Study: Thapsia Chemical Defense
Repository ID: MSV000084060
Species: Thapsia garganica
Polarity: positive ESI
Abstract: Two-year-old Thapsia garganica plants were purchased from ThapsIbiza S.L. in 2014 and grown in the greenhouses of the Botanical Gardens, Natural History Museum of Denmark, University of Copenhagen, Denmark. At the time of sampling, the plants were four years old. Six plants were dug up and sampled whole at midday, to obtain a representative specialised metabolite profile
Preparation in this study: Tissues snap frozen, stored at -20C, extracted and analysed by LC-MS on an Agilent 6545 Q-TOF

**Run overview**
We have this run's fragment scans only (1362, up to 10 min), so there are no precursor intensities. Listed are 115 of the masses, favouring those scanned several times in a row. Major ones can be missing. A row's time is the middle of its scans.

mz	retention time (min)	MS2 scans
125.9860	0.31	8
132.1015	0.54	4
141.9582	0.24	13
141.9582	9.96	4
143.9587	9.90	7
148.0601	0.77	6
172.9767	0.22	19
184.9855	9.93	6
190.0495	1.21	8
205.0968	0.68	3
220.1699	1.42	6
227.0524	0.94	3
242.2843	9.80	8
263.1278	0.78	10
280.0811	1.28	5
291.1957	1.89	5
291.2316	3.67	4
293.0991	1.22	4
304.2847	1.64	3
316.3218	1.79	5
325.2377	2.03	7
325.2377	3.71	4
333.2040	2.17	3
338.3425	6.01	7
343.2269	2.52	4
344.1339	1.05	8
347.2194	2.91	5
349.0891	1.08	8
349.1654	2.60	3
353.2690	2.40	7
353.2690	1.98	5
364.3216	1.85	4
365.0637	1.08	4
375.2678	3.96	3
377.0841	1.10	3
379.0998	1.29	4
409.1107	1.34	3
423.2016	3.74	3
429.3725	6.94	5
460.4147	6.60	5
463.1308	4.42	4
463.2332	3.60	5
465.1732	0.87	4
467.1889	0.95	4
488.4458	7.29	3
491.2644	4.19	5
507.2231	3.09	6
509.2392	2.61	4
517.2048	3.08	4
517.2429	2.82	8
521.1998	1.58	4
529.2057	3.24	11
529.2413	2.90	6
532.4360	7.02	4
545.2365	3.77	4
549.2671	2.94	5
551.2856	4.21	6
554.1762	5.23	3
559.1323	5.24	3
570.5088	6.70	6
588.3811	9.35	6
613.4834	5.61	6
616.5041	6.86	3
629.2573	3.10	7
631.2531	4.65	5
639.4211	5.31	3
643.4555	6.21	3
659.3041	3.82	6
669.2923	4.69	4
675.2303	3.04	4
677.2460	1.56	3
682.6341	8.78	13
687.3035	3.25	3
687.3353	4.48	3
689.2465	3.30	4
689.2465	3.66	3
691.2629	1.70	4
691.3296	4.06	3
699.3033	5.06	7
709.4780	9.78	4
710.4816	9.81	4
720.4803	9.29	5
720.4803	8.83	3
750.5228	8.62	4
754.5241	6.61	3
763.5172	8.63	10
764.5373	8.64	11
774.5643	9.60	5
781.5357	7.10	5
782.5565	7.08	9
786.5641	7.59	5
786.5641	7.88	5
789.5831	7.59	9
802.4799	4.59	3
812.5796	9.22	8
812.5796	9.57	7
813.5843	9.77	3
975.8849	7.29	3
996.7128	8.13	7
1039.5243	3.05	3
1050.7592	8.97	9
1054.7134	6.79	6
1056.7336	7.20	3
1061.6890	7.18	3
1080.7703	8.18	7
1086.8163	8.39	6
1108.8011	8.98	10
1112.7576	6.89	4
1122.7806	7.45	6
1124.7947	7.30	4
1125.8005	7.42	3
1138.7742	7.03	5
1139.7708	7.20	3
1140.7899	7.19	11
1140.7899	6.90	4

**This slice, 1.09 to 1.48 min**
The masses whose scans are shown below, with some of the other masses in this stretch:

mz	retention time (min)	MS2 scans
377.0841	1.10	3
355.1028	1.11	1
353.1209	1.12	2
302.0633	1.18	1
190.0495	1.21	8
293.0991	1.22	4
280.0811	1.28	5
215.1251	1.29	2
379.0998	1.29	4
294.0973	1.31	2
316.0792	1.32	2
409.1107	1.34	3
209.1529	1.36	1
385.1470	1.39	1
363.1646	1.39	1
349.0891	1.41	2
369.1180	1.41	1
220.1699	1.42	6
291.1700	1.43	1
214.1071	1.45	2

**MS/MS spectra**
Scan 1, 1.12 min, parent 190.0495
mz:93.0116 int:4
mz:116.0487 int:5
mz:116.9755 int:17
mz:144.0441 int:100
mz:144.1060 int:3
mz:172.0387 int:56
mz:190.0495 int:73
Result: [M+H]+ of C10H7NO3, probably Kynurenic acid, O=C(O)c1cc(=O)c2ccccc2[nH]1.
Peaks: 190.0495: C10H8NO3+ (precursor); 172.0387: C10H6NO2+ (H2O lost); 144.0441: C9H6NO+ (CH2O2 lost); 116.0487: C8H6N+ (C2H2O3 lost)
Candidates for C10H7NO3 [M+H]+, with the chance of each: Kynurenic acid, O=C(O)c1cc(=O)c2ccccc2[nH]1, p=77%; 8-hydroxy-2-quinolinecarboxylic acid, O=C(O)c1ccc2cccc(O)c2n1, p=4%; not listed, p=19%

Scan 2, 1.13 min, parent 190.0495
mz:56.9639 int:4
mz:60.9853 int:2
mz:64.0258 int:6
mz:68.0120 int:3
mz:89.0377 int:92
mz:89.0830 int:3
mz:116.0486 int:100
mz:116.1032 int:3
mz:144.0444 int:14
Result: [M+H]+ of C10H7NO3, probably Kynurenic acid, O=C(O)c1cc(=O)c2ccccc2[nH]1. Class: Quinolines and derivatives.
Peaks: 144.0444: C9H6NO+ (CH2O2 lost); 116.0486: C8H6N+ (C2H2O3 lost); 89.0377: C7H5+ (C3H3NO3 lost)
Candidates for C10H7NO3 [M+H]+, with the chance of each: Kynurenic acid, O=C(O)c1cc(=O)c2ccccc2[nH]1, p=86%; not listed, p=14%

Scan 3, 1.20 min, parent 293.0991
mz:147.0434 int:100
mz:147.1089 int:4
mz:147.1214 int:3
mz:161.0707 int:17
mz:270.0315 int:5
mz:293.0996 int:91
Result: Candidate ion formulas, none certain: C11H21N2O3S2+ 0.20.

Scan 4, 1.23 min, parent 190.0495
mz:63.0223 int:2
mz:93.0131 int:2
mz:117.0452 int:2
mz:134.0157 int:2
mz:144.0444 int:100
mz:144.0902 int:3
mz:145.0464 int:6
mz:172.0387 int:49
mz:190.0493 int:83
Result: [M+H]+ of C10H7NO3, probably Kynurenic acid, O=C(O)c1cc(=O)c2ccccc2[nH]1.
Peaks: 190.0493: C10H8NO3+ (precursor); 172.0387: C10H6NO2+ (H2O lost); 144.0444: C9H6NO+ (CH2O2 lost)
Candidates for C10H7NO3 [M+H]+, with the chance of each: Kynurenic acid, O=C(O)c1cc(=O)c2ccccc2[nH]1, p=78%; 8-hydroxy-2-quinolinecarboxylic acid, O=C(O)c1ccc2cccc(O)c2n1, p=4%; not listed, p=18%

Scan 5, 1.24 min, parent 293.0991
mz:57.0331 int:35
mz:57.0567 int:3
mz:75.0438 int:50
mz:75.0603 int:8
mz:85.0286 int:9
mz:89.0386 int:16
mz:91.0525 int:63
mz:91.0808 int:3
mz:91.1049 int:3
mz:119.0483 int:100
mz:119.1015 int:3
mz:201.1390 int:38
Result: Candidate ion formulas, none certain: C13H18NaO6+ 0.19. Small ions: 89.0386 C7H5+, 85.0286 C4H5O2+, 75.0438 C3H7O2+, 57.0331 C3H5O+.

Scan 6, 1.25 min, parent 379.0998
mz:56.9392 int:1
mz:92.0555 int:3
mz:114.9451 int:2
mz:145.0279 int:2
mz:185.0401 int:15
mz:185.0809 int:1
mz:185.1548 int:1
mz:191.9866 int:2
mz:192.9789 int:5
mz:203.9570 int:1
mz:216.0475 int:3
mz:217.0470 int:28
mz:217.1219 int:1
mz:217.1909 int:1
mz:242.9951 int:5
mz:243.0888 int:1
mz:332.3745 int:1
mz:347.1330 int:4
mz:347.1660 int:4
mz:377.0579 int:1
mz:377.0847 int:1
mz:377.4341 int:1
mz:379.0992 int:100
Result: Composition C16H20NaO9+; not identified further.

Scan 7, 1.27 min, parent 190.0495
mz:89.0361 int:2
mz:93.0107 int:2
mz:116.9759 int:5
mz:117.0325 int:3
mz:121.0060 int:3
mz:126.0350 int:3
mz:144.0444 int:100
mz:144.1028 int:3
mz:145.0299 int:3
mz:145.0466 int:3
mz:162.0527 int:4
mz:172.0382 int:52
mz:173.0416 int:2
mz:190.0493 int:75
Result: Ion C10H8NO3+, likely [M+H]+ of C10H7NO3; structure open. A better scan would help confirm this.
Peaks: 190.0493: C10H8NO3+ (precursor); 172.0382: C10H6NO2+ (H2O lost); 144.0444: C9H6NO+ (CH2O2 lost)
Candidates for C10H7NO3 [M+H]+, with the chance of each: Kynurenic acid, O=C(O)c1cc(=O)c2ccccc2[nH]1, p=31%; not listed, p=69%

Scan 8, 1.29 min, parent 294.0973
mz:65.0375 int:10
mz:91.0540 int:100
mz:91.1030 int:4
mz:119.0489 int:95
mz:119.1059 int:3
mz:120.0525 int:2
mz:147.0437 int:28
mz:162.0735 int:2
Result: Ion formula probably C14H16NO6+.
Peaks: 147.0437: C9H7O2+ (C5H9NO4 lost); 119.0489: C8H7O+ (C6H9NO5 lost); 91.0540: C7H7+; 65.0375: C5H5+

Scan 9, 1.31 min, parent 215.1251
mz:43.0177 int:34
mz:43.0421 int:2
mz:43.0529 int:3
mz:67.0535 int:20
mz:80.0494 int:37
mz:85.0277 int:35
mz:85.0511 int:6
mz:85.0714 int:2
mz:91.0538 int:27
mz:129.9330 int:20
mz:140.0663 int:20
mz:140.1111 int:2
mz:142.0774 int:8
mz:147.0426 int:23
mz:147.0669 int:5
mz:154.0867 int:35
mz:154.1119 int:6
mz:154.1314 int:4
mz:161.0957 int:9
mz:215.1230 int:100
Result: Small ions: 154.0867 C8H12NO2+, 85.0277 C4H5O2+, 80.0494 C5H6N+, 43.0529 C3H7+.

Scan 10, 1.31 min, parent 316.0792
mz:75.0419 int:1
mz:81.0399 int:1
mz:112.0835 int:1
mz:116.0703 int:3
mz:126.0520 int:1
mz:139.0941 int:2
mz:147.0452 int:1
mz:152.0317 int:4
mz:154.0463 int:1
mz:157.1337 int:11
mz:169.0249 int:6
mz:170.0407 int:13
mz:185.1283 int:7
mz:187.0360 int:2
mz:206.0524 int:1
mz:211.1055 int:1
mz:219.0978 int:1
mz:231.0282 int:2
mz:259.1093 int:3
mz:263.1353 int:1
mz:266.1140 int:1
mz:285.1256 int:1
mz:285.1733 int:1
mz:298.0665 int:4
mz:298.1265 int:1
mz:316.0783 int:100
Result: Ion formula probably C14H15NNaO6+.
Peaks: 316.0783: C14H15NNaO6+ (precursor); 298.0665: C14H13NNaO5+ (H2O lost); 231.0282: C12H7O5+; 187.0360: C9H8NaO3+ (C5H7NO3 lost); 170.0407: C5H9NNaO4+ (C9H6O2 lost); 169.0249: C9H6NaO2+ (C5H9NO4 lost); 154.0463: C5H9NNaO3+ (C9H6O3 lost); 152.0317: C5H7NNaO3+ (C9H8O3 lost); 126.0520: C4H9NNaO2+ (C10H6O4 lost); 116.0703: C5H10NO2+
Candidates for C14H15NO6 [M+Na]+, with the chance of each: O=C(O)CCC(NC(=O)C=Cc1ccc(O)cc1)C(=O)O, p=10%; O=C(O)CCC(NC(=O)CC(=O)c1ccccc1)C(=O)O (in silico), p=4%; not listed, p=86%

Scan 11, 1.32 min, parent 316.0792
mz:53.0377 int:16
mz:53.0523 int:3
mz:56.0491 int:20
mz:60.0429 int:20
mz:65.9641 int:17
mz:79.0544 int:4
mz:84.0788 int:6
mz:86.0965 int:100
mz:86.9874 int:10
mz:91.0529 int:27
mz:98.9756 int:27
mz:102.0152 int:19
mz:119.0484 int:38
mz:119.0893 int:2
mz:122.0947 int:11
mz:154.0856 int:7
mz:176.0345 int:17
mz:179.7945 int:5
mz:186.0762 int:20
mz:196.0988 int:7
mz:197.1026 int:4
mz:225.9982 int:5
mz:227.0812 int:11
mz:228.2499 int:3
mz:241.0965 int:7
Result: Ion formula probably C14H15NNaO6+. This ion alone may not settle the call.

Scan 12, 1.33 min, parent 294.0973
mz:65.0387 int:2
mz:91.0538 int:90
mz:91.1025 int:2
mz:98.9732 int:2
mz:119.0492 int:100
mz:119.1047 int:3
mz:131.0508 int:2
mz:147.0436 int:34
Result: Ion formula probably C14H16NO6+.
Peaks: 147.0436: C9H7O2+ (C5H9NO4 lost); 119.0492: C8H7O+ (C6H9NO5 lost); 91.0538: C7H7+

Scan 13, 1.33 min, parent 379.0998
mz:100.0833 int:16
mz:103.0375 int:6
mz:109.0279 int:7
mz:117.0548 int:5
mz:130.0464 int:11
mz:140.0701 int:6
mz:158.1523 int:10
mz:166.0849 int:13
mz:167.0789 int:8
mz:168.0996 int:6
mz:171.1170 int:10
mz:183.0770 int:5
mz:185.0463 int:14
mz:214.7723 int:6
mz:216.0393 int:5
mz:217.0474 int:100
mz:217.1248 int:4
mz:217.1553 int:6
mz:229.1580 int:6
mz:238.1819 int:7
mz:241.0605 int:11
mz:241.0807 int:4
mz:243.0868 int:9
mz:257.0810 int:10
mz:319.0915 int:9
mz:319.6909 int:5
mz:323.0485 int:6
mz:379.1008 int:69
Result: Ion C16H20NaO9+, likely [M+Na]+ of C16H20O9; structure open.
Peaks: 257.0810: C15H13O4+; 243.0868: C11H15O6+ (C5H5NaO3 lost); 217.0474: C10H10NaO4+ (C6H10O5 lost); 183.0770: C11H12NaO+ (C5H8O8 lost); 171.1170: C13H15+; 117.0548: C5H9O3+; 109.0279: C6H5O2+; 103.0375: C4H7O3+
Candidates for C16H20O9 [M+Na]+, with the chance of each: Gentiopicroside, C=CC1C2=CCOC(=O)C2=COC1OC1OC(CO)C(O)C(O)C1O, p=10%; not listed, p=90%

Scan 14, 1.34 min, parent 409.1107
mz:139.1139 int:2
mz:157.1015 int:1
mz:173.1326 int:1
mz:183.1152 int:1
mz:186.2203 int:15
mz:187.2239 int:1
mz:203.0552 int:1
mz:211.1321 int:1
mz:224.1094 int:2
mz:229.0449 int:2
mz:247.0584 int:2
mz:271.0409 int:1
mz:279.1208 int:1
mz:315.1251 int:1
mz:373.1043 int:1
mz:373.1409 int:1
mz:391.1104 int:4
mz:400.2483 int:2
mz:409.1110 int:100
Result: Ion formula probably C17H22NaO10+. A better scan would help confirm this.

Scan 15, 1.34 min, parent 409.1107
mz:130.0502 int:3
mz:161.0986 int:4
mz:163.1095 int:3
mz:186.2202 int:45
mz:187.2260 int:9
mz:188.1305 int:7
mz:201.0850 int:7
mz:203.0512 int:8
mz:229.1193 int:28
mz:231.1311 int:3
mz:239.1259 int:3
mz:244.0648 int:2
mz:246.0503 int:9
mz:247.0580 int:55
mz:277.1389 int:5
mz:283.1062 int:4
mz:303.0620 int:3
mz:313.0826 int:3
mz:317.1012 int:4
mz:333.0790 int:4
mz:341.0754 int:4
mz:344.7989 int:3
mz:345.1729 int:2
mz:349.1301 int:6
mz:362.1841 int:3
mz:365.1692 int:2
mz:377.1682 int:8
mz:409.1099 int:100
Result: Ion C17H22NaO10+, likely [M+Na]+ of C17H22O10; structure open.
Peaks: 409.1099: C17H22NaO10+ (precursor); 317.1012: C17H17O6+; 277.1389: C14H22NaO4+ (C3O6 lost); 247.0580: C11H12NaO5+ (C6H10O5 lost); 246.0503: C11H11NaO5+•; 229.1193: C13H18NaO2+ (C4H4O8 lost); 203.0512: C6H12NaO6+; 163.1095: C9H16NaO+
Candidates for C17H22O10 [M+Na]+, with the chance of each: Sinapic acid O-glucoside, COc1cc(C=CC(=O)O)cc(OC)c1OC1OC(CO)C(O)C(O)C1O, p=8%; COC(=O)C1=COC(OC2OC(CO)C(O)C(O)C2O)C2C(CO)=CC=C12, p=4%; not listed, p=88%

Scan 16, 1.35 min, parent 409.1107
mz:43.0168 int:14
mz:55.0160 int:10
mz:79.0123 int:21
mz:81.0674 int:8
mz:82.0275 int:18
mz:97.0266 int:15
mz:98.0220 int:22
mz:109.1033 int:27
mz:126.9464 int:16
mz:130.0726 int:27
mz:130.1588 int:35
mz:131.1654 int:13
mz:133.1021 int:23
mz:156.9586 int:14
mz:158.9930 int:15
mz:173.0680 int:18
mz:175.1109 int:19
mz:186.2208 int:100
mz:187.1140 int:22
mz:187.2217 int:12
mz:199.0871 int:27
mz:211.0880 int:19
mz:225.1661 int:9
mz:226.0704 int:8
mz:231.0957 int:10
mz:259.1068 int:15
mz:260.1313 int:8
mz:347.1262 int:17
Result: Ion formula probably C17H22NaO10+. A better scan would help confirm this. Much of the strong signal is not assigned to this ion.

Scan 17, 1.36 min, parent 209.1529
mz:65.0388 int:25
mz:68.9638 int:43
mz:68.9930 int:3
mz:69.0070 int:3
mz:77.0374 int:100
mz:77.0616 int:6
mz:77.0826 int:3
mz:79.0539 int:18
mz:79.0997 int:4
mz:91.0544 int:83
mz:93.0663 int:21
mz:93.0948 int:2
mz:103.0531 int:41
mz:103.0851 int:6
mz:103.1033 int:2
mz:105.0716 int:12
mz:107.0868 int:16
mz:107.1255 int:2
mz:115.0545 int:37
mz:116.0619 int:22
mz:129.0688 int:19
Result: Ion C13H21O2+, likely [M+H]+ of C13H20O2; structure open.
Peaks: 129.0688: C10H9+; 103.0531: C8H7+; 91.0544: C7H7+ (C6H14O2 lost); 79.0539: C6H7+ (C7H14O2 lost); 77.0374: C6H5+ (C7H16O2 lost); 65.0388: C5H5+ (C8H16O2 lost)

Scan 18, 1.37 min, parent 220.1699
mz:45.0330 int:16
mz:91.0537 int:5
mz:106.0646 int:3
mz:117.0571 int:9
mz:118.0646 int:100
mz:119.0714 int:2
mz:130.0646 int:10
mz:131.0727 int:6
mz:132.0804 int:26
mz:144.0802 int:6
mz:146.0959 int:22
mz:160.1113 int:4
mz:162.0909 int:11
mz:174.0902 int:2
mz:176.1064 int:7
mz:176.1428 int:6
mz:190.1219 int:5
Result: Ion C14H22NO+, likely [M+H]+ of C14H21NO; structure open.
Peaks: 190.1219: C12H16NO+ (C2H6 lost); 176.1428: C12H18N+ (C2H4O lost); 176.1064: C11H14NO+ (C3H8 lost); 162.0909: C10H12NO+ (C4H10 lost); 146.0959: C10H12N+ (C4H10O lost); 132.0804: C9H10N+ (C5H12O lost); 118.0646: C8H8N+ (C6H14O lost); 91.0537: C7H7+ (C7H15NO lost); 45.0330: C2H5O+ (C12H17N lost)

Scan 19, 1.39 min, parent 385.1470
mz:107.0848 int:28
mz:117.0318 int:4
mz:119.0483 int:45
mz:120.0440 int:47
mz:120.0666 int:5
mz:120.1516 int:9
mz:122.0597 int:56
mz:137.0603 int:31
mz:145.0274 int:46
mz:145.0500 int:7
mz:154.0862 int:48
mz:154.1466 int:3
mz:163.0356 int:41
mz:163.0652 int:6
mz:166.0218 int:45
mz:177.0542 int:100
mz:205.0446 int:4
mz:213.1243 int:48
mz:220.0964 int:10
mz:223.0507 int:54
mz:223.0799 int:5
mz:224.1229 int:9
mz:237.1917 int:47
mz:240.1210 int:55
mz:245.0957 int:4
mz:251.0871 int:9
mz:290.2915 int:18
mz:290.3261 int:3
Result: Ion C16H26NaO9+, likely [M+Na]+ of C16H26O9; structure open. This ion alone may not settle the call.
Peaks: 251.0871: C11H16NaO5+ (C5H10O4 lost); 223.0799: C8H15O7+ (C8H11NaO2 lost); 213.1243: C13H18NaO+ (C3H8O8 lost); 177.0542: C10H9O3+; 163.0356: C7H8NaO3+; 145.0500: C6H9O4+; 145.0274: C9H5O2+; 137.0603: C8H9O2+; 119.0483: C8H7O+; 117.0318: C6H6NaO+; 107.0848: C8H11+

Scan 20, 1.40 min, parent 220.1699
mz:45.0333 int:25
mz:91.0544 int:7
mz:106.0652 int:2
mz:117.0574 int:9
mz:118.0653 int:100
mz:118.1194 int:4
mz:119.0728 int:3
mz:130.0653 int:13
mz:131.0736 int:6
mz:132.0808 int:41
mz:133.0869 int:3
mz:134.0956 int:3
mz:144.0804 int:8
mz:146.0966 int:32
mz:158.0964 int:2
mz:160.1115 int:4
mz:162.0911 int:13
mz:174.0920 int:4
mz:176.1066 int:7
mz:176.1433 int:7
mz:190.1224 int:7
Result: Ion C14H22NO+, likely [M+H]+ of C14H21NO; structure open.
Peaks: 190.1224: C12H16NO+ (C2H6 lost); 176.1433: C12H18N+ (C2H4O lost); 176.1066: C11H14NO+ (C3H8 lost); 162.0911: C10H12NO+ (C4H10 lost); 160.1115: C11H14N+ (C3H8O lost); 146.0966: C10H12N+ (C4H10O lost); 132.0808: C9H10N+ (C5H12O lost); 118.0653: C8H8N+ (C6H14O lost); 91.0544: C7H7+ (C7H15NO lost); 45.0333: C2H5O+ (C12H17N lost)

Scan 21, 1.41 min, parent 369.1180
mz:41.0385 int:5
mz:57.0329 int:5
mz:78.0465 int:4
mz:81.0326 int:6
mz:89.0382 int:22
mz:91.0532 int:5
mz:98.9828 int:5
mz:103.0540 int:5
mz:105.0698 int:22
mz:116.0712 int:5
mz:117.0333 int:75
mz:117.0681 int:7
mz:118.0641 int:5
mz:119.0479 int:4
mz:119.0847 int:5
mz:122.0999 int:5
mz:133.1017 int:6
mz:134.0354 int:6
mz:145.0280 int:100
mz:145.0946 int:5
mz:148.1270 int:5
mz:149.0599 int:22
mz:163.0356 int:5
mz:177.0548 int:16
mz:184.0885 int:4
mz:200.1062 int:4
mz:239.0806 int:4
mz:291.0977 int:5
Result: Tentatively 3-O-Feruloylquinic acid, COc1cc(C=CC(=O)OC2CC(O)(C(=O)O)CC(O)C2O)ccc1O (C17H20O9, [M+H]+). A better scan would help confirm this.
Peaks: 177.0548: C10H9O3+ (C7H12O6 lost); 149.0599: C9H9O2+; 145.0280: C9H5O2+; 133.1017: C10H13+; 119.0847: C9H11+; 119.0479: C8H7O+; 117.0333: C8H5O+; 105.0698: C8H9+; 103.0540: C8H7+; 91.0532: C7H7+; 89.0382: C7H5+; 81.0326: C5H5O+; 57.0329: C3H5O+; 41.0385: C3H5+
Candidates for C17H20O9 [M+H]+, with the chance of each: 3-O-Feruloylquinic acid, COc1cc(C=CC(=O)OC2CC(O)(C(=O)O)CC(O)C2O)ccc1O, p=61%; 4-Feruloylquinic acid, COc1cc(C=CC(=O)OC2C(O)CC(O)(C(=O)O)CC2O)ccc1O, p=6%; COc1cc(C=CC(=O)C2(O)CC(O)(C(=O)O)CC(O)C2O)ccc1O, p=4%; COC(=O)C1OCC(OC(=O)C=Cc2ccc(O)c(OC)c2)C(O)C1O, p=4%; not listed, p=25%

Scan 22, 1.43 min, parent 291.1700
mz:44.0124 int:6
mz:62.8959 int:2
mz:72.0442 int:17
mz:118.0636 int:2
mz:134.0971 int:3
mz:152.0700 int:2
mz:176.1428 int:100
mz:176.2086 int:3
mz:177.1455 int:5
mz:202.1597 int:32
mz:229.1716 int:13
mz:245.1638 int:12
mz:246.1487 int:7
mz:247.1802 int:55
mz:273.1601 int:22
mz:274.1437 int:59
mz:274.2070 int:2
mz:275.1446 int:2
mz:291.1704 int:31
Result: Composition C16H23N2O3+; not identified further.
Peaks: 291.1704: C16H23N2O3+ (precursor); 274.1437: C16H20NO3+ (NH3 lost); 273.1601: C16H21N2O2+ (H2O lost); 247.1802: C15H23N2O+ (CO2 lost); 246.1487: C15H20NO2+ (CH3NO lost); 245.1638: C15H21N2O+ (CH2O2 lost); 202.1597: C14H20N+ (C2H3NO3 lost); 176.1428: C12H18N+ (C4H5NO3 lost); 72.0442: C3H6NO+; 44.0124: CH2NO+

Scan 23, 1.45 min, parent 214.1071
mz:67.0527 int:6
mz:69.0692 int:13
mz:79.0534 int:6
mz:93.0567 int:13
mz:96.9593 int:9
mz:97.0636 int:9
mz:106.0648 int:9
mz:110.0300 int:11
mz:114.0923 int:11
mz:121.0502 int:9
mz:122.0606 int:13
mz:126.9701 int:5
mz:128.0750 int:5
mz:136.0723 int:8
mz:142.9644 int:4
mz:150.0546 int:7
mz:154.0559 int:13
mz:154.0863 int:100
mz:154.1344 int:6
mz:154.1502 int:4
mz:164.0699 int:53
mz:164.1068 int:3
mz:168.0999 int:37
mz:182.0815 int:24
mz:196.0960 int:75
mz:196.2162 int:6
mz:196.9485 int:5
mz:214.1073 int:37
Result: Ion C10H16NO4+, likely [M+H]+ of C10H15NO4; structure open.
Peaks: 214.1073: C10H16NO4+ (precursor); 196.0960: C10H14NO3+ (H2O lost); 182.0815: C9H12NO3+ (CH4O lost); 164.0699: C9H10NO2+; 154.0863: C8H12NO2+ (C2H4O2 lost); 150.0546: C8H8NO2+; 122.0606: C7H8NO+ (C3H8O3 lost); 121.0502: C4H9O4+ (C6H7N lost); 106.0648: C7H8N+ (C3H8O4 lost); 97.0636: C6H9O+ (C4H7NO3 lost); 93.0567: C6H7N+•; 79.0534: C6H7+ (C4H9NO4 lost); 69.0692: C5H9+ (C5H7NO4 lost)

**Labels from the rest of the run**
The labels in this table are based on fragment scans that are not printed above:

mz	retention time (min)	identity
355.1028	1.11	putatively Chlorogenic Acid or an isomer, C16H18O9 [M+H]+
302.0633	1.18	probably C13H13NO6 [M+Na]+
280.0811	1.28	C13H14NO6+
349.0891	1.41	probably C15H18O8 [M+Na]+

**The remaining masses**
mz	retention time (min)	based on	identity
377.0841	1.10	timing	probably [M+Na]+ of the molecule that gives 355.1028 (putatively Chlorogenic Acid or an isomer)
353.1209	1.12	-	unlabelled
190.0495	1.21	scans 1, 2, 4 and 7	likely Kynurenic acid, C10H7NO3 [M+H]+
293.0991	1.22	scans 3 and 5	unlabelled
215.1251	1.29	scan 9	unlabelled
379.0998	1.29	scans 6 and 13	probably C16H20O9 [M+Na]+
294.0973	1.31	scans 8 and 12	tentatively C14H16NO6+
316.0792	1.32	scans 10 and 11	tentatively C14H15NNaO6+
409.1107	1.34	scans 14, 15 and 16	probably C17H22O10 [M+Na]+
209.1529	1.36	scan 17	probably C13H20O2 [M+H]+
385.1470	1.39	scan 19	probably C16H26O9 [M+Na]+
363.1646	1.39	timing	probably [M+H]+ of the molecule that gives 385.1470 (C16H26O9)
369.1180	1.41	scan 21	tentatively 3-O-Feruloylquinic acid, C17H20O9 [M+H]+
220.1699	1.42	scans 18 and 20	probably C14H21NO [M+H]+
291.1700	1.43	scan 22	C16H23N2O3+
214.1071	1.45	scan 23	probably C10H15NO4 [M+H]+

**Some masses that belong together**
- At 1.11 min, 2 masses probably come from one molecule, putatively Chlorogenic Acid or an isomer (C16H18O9): 355.1028 [M+H]+ and 377.0841 [M+Na]+.
- At 1.39 min, 2 masses probably come from one molecule, C16H26O9: 385.1470 [M+Na]+ and 363.1646 [M+H]+.